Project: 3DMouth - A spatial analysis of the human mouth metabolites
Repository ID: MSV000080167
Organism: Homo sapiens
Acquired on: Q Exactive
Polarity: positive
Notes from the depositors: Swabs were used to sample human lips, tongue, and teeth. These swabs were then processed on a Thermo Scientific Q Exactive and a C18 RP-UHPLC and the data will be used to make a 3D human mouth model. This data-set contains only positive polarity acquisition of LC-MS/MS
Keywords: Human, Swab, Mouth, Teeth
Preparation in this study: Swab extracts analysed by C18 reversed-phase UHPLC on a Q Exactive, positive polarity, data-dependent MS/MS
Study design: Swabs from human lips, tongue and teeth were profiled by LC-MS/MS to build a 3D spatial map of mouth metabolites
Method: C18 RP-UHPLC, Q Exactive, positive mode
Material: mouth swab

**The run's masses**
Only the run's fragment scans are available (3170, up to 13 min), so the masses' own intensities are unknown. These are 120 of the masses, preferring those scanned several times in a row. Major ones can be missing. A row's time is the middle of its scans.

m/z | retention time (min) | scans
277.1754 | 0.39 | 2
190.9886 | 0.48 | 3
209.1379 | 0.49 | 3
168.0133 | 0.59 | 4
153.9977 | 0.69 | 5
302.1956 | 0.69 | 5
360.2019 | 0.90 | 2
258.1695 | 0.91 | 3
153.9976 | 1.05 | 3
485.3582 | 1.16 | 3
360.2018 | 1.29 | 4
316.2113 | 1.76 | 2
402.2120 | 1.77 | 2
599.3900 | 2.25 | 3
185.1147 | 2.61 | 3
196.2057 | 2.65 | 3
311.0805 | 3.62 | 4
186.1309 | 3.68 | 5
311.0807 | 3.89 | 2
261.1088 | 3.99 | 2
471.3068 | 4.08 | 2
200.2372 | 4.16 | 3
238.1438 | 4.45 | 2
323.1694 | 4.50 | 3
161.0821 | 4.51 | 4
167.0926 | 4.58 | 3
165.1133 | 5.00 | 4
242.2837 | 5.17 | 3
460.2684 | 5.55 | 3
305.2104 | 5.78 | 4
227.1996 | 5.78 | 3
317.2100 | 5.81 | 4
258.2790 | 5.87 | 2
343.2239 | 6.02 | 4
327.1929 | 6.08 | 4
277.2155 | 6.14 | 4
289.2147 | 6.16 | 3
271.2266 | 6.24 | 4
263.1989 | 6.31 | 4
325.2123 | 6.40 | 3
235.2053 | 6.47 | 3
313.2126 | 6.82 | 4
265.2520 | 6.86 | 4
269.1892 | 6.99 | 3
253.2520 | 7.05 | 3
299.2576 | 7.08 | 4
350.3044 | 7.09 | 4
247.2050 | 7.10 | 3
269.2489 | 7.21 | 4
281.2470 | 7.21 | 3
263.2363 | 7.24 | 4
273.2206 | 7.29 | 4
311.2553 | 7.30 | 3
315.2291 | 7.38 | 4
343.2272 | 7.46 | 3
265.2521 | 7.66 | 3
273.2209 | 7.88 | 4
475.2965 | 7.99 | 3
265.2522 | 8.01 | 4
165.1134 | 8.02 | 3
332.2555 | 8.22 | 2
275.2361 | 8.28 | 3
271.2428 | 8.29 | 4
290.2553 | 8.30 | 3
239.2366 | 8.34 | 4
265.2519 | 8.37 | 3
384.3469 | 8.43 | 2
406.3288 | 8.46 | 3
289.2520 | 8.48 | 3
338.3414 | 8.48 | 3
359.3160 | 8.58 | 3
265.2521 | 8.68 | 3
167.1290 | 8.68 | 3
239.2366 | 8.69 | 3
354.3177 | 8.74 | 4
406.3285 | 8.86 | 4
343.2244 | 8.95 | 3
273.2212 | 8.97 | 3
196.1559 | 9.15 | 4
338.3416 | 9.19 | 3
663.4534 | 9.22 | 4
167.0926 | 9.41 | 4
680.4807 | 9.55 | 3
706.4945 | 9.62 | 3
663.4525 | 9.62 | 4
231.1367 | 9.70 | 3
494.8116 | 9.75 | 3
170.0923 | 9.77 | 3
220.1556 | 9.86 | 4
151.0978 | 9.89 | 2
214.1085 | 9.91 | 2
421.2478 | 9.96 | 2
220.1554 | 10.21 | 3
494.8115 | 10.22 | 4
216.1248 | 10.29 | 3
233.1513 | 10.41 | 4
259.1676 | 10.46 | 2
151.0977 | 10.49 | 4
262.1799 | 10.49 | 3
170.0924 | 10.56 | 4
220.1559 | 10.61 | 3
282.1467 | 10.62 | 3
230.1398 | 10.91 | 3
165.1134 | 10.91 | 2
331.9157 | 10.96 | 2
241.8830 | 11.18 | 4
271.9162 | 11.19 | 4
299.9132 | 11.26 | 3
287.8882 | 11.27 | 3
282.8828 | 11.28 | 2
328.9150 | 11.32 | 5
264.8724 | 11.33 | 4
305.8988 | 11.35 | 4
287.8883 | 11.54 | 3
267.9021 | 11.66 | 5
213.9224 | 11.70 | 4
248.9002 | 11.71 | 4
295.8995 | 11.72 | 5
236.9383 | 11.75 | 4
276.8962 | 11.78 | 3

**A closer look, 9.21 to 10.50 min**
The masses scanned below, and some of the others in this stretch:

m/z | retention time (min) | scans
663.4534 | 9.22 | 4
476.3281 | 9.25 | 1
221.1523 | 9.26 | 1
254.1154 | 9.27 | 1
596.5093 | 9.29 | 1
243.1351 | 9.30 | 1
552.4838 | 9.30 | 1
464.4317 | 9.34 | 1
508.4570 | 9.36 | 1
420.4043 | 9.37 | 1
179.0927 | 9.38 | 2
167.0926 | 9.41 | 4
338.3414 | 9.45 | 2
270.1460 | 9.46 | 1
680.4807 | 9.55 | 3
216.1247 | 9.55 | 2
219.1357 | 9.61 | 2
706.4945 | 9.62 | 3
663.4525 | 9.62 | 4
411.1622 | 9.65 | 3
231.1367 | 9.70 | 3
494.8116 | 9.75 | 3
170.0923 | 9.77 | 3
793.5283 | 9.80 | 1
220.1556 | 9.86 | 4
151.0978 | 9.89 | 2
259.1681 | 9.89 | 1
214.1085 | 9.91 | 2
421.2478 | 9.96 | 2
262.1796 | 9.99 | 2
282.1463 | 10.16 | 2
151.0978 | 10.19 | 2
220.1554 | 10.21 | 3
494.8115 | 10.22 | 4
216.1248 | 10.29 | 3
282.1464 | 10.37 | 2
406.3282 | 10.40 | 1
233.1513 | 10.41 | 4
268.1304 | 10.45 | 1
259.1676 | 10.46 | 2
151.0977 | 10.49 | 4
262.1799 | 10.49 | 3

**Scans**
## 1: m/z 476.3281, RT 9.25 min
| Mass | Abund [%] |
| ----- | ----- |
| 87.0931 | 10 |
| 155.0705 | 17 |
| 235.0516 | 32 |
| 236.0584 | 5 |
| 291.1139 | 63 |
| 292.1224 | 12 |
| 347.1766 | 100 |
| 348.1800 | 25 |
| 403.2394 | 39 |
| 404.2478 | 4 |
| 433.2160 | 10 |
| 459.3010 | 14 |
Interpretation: Ion formula probably C28H47NO3P+.

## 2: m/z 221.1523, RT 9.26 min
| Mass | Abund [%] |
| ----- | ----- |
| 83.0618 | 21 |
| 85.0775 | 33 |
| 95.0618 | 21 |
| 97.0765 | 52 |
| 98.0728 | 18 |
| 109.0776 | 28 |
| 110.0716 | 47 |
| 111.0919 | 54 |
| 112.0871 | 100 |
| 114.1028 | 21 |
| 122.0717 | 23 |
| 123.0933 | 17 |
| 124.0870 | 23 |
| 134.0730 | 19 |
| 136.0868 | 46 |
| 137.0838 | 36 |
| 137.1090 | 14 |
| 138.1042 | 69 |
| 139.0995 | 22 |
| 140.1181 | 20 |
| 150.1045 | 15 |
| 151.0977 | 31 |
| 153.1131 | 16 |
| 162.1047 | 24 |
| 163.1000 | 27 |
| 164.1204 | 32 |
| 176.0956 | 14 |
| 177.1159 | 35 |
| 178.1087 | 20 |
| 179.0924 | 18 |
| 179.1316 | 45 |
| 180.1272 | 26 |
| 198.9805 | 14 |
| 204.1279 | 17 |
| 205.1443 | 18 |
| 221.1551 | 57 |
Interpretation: Precursor loses NH3 to 204.1279, C2H7N to 176.0956. Fragments with one fitting formula: 140.1181 C7H14N3+, 136.0868 C7H10N3+, 124.0870 C6H10N3+, 122.0717 C6H8N3+, 114.1028 C5H12N3+, 112.0871 C5H10N3+, 110.0716 C5H8N3+. Often a marker: 110.0716 (histidine immonium); isomers are possible.

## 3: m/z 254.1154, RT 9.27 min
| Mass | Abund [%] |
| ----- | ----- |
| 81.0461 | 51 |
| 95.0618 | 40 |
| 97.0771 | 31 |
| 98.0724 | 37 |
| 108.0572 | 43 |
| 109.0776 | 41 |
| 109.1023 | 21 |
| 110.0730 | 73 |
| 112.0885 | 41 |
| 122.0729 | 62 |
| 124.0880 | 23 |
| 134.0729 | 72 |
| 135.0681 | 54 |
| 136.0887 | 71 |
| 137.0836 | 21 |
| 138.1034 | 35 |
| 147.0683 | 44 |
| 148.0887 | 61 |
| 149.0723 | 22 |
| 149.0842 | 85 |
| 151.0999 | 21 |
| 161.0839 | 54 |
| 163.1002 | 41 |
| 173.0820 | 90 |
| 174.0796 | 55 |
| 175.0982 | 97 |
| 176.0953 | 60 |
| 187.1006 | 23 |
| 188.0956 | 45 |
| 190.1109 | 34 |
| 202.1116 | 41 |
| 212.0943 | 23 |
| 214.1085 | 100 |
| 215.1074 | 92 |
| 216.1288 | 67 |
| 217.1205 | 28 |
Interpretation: Precursor loses C5H8O4 to 122.0729, C6H10O4 to 108.0572. Fragments with one fitting formula: 109.1023 C8H13+, 97.0771 C5H9N2+.

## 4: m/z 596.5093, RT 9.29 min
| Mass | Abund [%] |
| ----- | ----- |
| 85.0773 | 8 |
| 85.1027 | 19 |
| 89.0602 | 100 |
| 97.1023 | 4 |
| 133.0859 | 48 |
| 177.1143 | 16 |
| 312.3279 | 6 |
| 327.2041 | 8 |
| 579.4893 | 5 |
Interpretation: Tentatively CCCCCCCCCCCCCCCCCCOCCOCCOCCOCCOCCOCCOCCO or a related isomer (C32H66O8, [M+NH4]+). Estimated probability 0.64. Class: Organooxygen compounds.
Peaks:
- 97.1023 = C7H13+
- 312.3279 = C20H42NO+
- 327.2041 = C14H31O8+

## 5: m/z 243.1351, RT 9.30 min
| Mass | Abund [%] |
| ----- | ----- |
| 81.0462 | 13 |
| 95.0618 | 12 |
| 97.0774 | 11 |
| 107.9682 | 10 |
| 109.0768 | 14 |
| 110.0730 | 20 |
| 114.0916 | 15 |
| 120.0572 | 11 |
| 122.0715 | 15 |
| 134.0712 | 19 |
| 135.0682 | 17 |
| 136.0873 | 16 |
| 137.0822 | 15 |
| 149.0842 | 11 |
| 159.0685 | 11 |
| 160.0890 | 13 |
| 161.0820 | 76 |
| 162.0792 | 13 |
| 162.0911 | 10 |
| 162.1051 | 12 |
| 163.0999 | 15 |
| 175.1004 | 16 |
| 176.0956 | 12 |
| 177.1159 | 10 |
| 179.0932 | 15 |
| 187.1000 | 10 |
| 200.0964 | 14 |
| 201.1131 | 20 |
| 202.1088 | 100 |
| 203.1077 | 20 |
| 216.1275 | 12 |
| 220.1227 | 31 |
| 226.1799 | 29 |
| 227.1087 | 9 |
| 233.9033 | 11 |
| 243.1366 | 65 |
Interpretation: The ion is C12H15N6+. Another ion of the same compound would help confirm this.

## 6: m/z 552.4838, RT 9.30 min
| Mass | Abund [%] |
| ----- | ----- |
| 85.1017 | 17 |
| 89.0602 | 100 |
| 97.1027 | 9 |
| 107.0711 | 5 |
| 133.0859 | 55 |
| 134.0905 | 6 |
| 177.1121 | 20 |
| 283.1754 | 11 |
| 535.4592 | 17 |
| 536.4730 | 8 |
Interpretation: Tentatively CCCCCCCCCCCCCCCCCCOCCOCCOCCOCCOCCOCCO or a related isomer (C30H62O7, [M+NH4]+). Estimated probability 0.64. Class: Organooxygen compounds.
Peaks:
- 85.1017 = C6H13+
- 107.0711 = C4H11O3+
- 283.1754 = C12H27O7+
- 535.4592 = C30H63O7+ (NH3 lost)

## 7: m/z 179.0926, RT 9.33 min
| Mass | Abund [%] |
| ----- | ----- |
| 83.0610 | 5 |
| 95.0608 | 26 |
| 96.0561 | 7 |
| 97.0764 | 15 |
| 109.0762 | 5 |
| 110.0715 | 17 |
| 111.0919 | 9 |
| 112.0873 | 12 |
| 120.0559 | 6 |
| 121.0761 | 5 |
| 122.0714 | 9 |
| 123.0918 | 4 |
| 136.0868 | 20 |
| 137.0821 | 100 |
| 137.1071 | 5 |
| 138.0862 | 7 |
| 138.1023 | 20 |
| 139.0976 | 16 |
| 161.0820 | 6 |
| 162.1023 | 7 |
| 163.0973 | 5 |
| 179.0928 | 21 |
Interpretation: Likely formula C8H10N4O ([M+H]+, ion C8H11N4O+). Estimated probability 0.83.
Peaks:
- 83.0610 = C4H7N2+ (C4H4N2O lost)
- 95.0608 = C5H7N2+ (C3H4N2O lost)
- 96.0561 = C4H6N3+ (C4H5NO lost)
- 97.0764 = C5H9N2+ (C3H2N2O lost)
- 109.0762 = C6H9N2+ (C2H2N2O lost)
- 110.0715 = C5H8N3+ (C3H3NO lost)
- 111.0919 = C6H11N2+ (C2N2O lost)
- 112.0873 = C5H10N3+ (C3HNO lost)
- 120.0559 = C6H6N3+ (C2H5NO lost)
- 121.0761 = C7H9N2+ (CH2N2O lost)
- 122.0714 = C6H8N3+ (C2H3NO lost)
- 123.0918 = C7H11N2+ (CN2O lost)
- 136.0868 = C7H10N3+ (HNCO lost)
- 137.0821 = C6H9N4+ (C2H2O lost)
- 161.0820 = C8H9N4+ (H2O lost)
- 179.0928 = C8H11N4O+ (precursor)

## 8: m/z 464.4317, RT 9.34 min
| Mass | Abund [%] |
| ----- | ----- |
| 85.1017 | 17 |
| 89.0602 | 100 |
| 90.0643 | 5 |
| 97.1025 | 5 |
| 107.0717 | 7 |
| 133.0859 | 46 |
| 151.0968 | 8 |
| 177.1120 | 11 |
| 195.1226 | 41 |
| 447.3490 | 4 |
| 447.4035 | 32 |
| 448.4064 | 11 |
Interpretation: Tentatively 2-[2-[2-(2-octadecoxyethoxy)ethoxy]ethoxy]ethanol, CCCCCCCCCCCCCCCCCCOCCOCCOCCOCCO or a related isomer (C26H54O5, [M+NH4]+). Estimated probability 0.69. Class: Organooxygen compounds.
Peaks:
- 85.1017 = C6H13+
- 97.1025 = C7H13+
- 151.0968 = C6H15O4+
- 195.1226 = C8H19O5+

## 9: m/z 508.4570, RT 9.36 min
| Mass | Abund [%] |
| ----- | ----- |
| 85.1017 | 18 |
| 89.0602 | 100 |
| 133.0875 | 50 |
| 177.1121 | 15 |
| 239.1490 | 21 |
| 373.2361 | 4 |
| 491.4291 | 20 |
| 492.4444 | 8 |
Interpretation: Tentatively 2-[2-[2-[2-(2-octadecoxyethoxy)ethoxy]ethoxy]ethoxy]ethanol, CCCCCCCCCCCCCCCCCCOCCOCCOCCOCCOCCO or a related isomer (C28H58O6, [M+NH4]+). Estimated probability 0.59. Class: Organooxygen compounds.
Peaks:
- 85.1017 = C6H13+
- 239.1490 = C10H23O6+

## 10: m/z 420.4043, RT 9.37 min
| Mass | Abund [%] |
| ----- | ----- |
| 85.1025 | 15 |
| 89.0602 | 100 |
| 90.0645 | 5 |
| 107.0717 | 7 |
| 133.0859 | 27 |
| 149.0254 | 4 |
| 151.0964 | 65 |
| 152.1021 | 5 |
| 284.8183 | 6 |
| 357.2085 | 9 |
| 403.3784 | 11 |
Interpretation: Ion formula probably C24H54NO4+. Another ion of the same compound would help confirm this. Estimated probability 0.80.
Peaks:
- 151.0964 = C6H15O4+
- 403.3784 = C24H51O4+ (NH3 lost)

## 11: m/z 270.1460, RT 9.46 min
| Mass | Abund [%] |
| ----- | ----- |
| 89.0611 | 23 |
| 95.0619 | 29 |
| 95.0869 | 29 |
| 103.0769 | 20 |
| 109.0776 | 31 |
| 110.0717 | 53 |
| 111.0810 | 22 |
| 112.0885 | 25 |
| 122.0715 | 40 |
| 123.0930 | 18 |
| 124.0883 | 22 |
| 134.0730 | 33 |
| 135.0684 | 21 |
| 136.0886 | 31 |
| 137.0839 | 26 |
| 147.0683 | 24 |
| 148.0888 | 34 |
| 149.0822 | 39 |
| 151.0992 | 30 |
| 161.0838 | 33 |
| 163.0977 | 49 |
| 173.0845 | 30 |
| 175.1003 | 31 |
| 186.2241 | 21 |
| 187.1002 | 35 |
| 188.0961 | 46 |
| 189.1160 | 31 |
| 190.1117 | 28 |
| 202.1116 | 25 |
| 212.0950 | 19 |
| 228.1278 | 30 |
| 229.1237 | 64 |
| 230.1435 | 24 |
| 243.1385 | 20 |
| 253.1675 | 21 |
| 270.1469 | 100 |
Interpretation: Precursor loses C6H10O4 to 124.0883. Fragments with one fitting formula: 122.0715 C6H8N3+, 111.0810 C7H11O+, 110.0717 C5H8N3+. Often a marker: 110.0717 (histidine immonium); isomers are possible.

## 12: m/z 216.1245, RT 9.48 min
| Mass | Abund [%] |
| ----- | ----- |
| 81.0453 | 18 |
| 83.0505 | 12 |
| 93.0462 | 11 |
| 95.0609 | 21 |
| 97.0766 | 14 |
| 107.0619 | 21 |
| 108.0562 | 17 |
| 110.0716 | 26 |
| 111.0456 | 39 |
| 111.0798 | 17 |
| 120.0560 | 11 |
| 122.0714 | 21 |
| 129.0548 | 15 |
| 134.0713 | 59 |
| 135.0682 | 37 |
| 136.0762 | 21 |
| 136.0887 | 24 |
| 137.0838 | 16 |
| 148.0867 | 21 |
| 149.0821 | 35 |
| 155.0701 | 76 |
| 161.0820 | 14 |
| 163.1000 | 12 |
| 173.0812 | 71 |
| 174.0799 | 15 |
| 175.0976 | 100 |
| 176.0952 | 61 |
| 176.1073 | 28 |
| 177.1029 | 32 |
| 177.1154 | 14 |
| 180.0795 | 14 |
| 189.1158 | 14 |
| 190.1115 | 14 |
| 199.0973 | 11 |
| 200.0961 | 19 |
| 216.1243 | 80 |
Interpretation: The ion is C11H14N5+. Another ion of the same compound would help confirm this.

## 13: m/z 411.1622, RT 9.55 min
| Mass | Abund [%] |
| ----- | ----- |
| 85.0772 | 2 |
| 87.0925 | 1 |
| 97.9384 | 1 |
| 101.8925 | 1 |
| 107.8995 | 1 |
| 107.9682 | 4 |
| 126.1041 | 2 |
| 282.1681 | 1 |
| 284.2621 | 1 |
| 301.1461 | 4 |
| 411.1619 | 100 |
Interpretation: Ion formula probably C18H28NaO9+. Another ion of the same compound would help confirm this.

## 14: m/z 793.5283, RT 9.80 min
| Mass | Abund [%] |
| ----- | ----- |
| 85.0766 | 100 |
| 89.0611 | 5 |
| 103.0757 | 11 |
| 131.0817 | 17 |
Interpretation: Fragments with one fitting formula: 131.0817 C5H11N2O2+, 103.0757 C5H11O2+, 85.0766 C4H9N2+.

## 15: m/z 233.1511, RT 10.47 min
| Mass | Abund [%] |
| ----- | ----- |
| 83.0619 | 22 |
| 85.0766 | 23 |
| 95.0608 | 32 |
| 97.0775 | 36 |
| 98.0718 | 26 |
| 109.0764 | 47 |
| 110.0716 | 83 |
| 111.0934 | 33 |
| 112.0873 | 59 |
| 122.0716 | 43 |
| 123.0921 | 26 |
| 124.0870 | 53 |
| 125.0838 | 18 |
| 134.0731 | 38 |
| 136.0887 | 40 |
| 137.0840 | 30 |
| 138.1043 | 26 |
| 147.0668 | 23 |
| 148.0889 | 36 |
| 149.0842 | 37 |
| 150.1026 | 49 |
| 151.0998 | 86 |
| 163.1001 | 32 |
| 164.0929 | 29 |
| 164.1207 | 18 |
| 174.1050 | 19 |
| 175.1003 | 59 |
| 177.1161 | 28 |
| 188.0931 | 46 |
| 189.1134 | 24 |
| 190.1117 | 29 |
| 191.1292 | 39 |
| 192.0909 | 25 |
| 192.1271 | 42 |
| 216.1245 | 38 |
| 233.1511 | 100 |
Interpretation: Ion formula probably C11H17N6+. Another ion of the same compound would help confirm this.

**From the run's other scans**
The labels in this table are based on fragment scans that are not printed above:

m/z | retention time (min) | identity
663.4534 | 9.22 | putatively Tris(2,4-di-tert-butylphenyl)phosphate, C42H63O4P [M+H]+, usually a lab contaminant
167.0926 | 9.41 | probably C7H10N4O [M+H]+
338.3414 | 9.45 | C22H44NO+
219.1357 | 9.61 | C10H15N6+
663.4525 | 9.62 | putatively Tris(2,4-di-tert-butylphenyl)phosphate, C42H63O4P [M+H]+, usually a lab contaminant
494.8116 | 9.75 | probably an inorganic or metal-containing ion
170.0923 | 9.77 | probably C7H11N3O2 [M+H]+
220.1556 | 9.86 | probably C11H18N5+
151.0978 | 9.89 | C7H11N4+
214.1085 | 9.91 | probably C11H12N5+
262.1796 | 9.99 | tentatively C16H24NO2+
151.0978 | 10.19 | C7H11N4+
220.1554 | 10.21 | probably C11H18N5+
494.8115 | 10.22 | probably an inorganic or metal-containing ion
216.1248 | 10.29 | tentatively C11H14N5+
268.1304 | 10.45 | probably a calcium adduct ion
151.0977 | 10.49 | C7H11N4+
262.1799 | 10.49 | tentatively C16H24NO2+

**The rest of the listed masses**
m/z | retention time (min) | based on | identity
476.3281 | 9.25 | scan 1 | tentatively C28H47NO3P+
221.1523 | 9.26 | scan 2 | unlabelled
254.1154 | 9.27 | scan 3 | unlabelled
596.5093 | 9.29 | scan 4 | tentatively CCCCCCCCCCCCCCCCCCOCCOCCOCCOCCOCCOCCOCCO or an isomer, C32H66O8 [M+NH4]+, usually a lab contaminant
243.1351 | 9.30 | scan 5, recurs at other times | probably C12H15N6+ (perhaps background, or a peak's tail)
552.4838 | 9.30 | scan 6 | tentatively CCCCCCCCCCCCCCCCCCOCCOCCOCCOCCOCCOCCO or an isomer, C30H62O7 [M+NH4]+, usually a lab contaminant
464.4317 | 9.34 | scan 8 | tentatively 2-[2-[2-(2-octadecoxyethoxy)ethoxy]ethoxy]ethanol or an isomer, C26H54O5 [M+NH4]+, usually a lab contaminant
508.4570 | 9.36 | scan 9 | tentatively 2-[2-[2-[2-(2-octadecoxyethoxy)ethoxy]ethoxy]ethoxy]ethanol or an isomer, C28H58O6 [M+NH4]+, usually a lab contaminant
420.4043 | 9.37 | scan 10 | tentatively C24H54NO4+, in a PEG-type series, so probably a contaminant
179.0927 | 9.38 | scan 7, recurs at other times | probably C8H10N4O [M+H]+ (perhaps background, or a peak's tail)
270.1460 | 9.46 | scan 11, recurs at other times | unlabelled (perhaps background, or a peak's tail)
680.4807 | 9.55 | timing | probably [M+NH4]+ of the molecule that gives 663.4525 (putatively Tris(2,4-di-tert-butylphenyl)phosphate), usually a lab contaminant
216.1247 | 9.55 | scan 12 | probably C11H14N5+
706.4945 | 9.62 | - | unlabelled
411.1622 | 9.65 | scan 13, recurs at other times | tentatively C18H28NaO9+ (perhaps background, or a peak's tail)
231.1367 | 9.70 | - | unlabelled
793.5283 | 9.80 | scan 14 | unlabelled
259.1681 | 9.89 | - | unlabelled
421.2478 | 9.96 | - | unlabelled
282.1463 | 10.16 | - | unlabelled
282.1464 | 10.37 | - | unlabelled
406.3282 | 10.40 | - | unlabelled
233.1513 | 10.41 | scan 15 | tentatively C11H17N6+
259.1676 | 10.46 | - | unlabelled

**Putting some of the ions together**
- At 9.62 min, 2 masses probably come from one molecule, putatively Tris(2,4-di-tert-butylphenyl)phosphate (C42H63O4P), usually a lab contaminant: 663.4525 [M+H]+ and 680.4807 [M+NH4]+.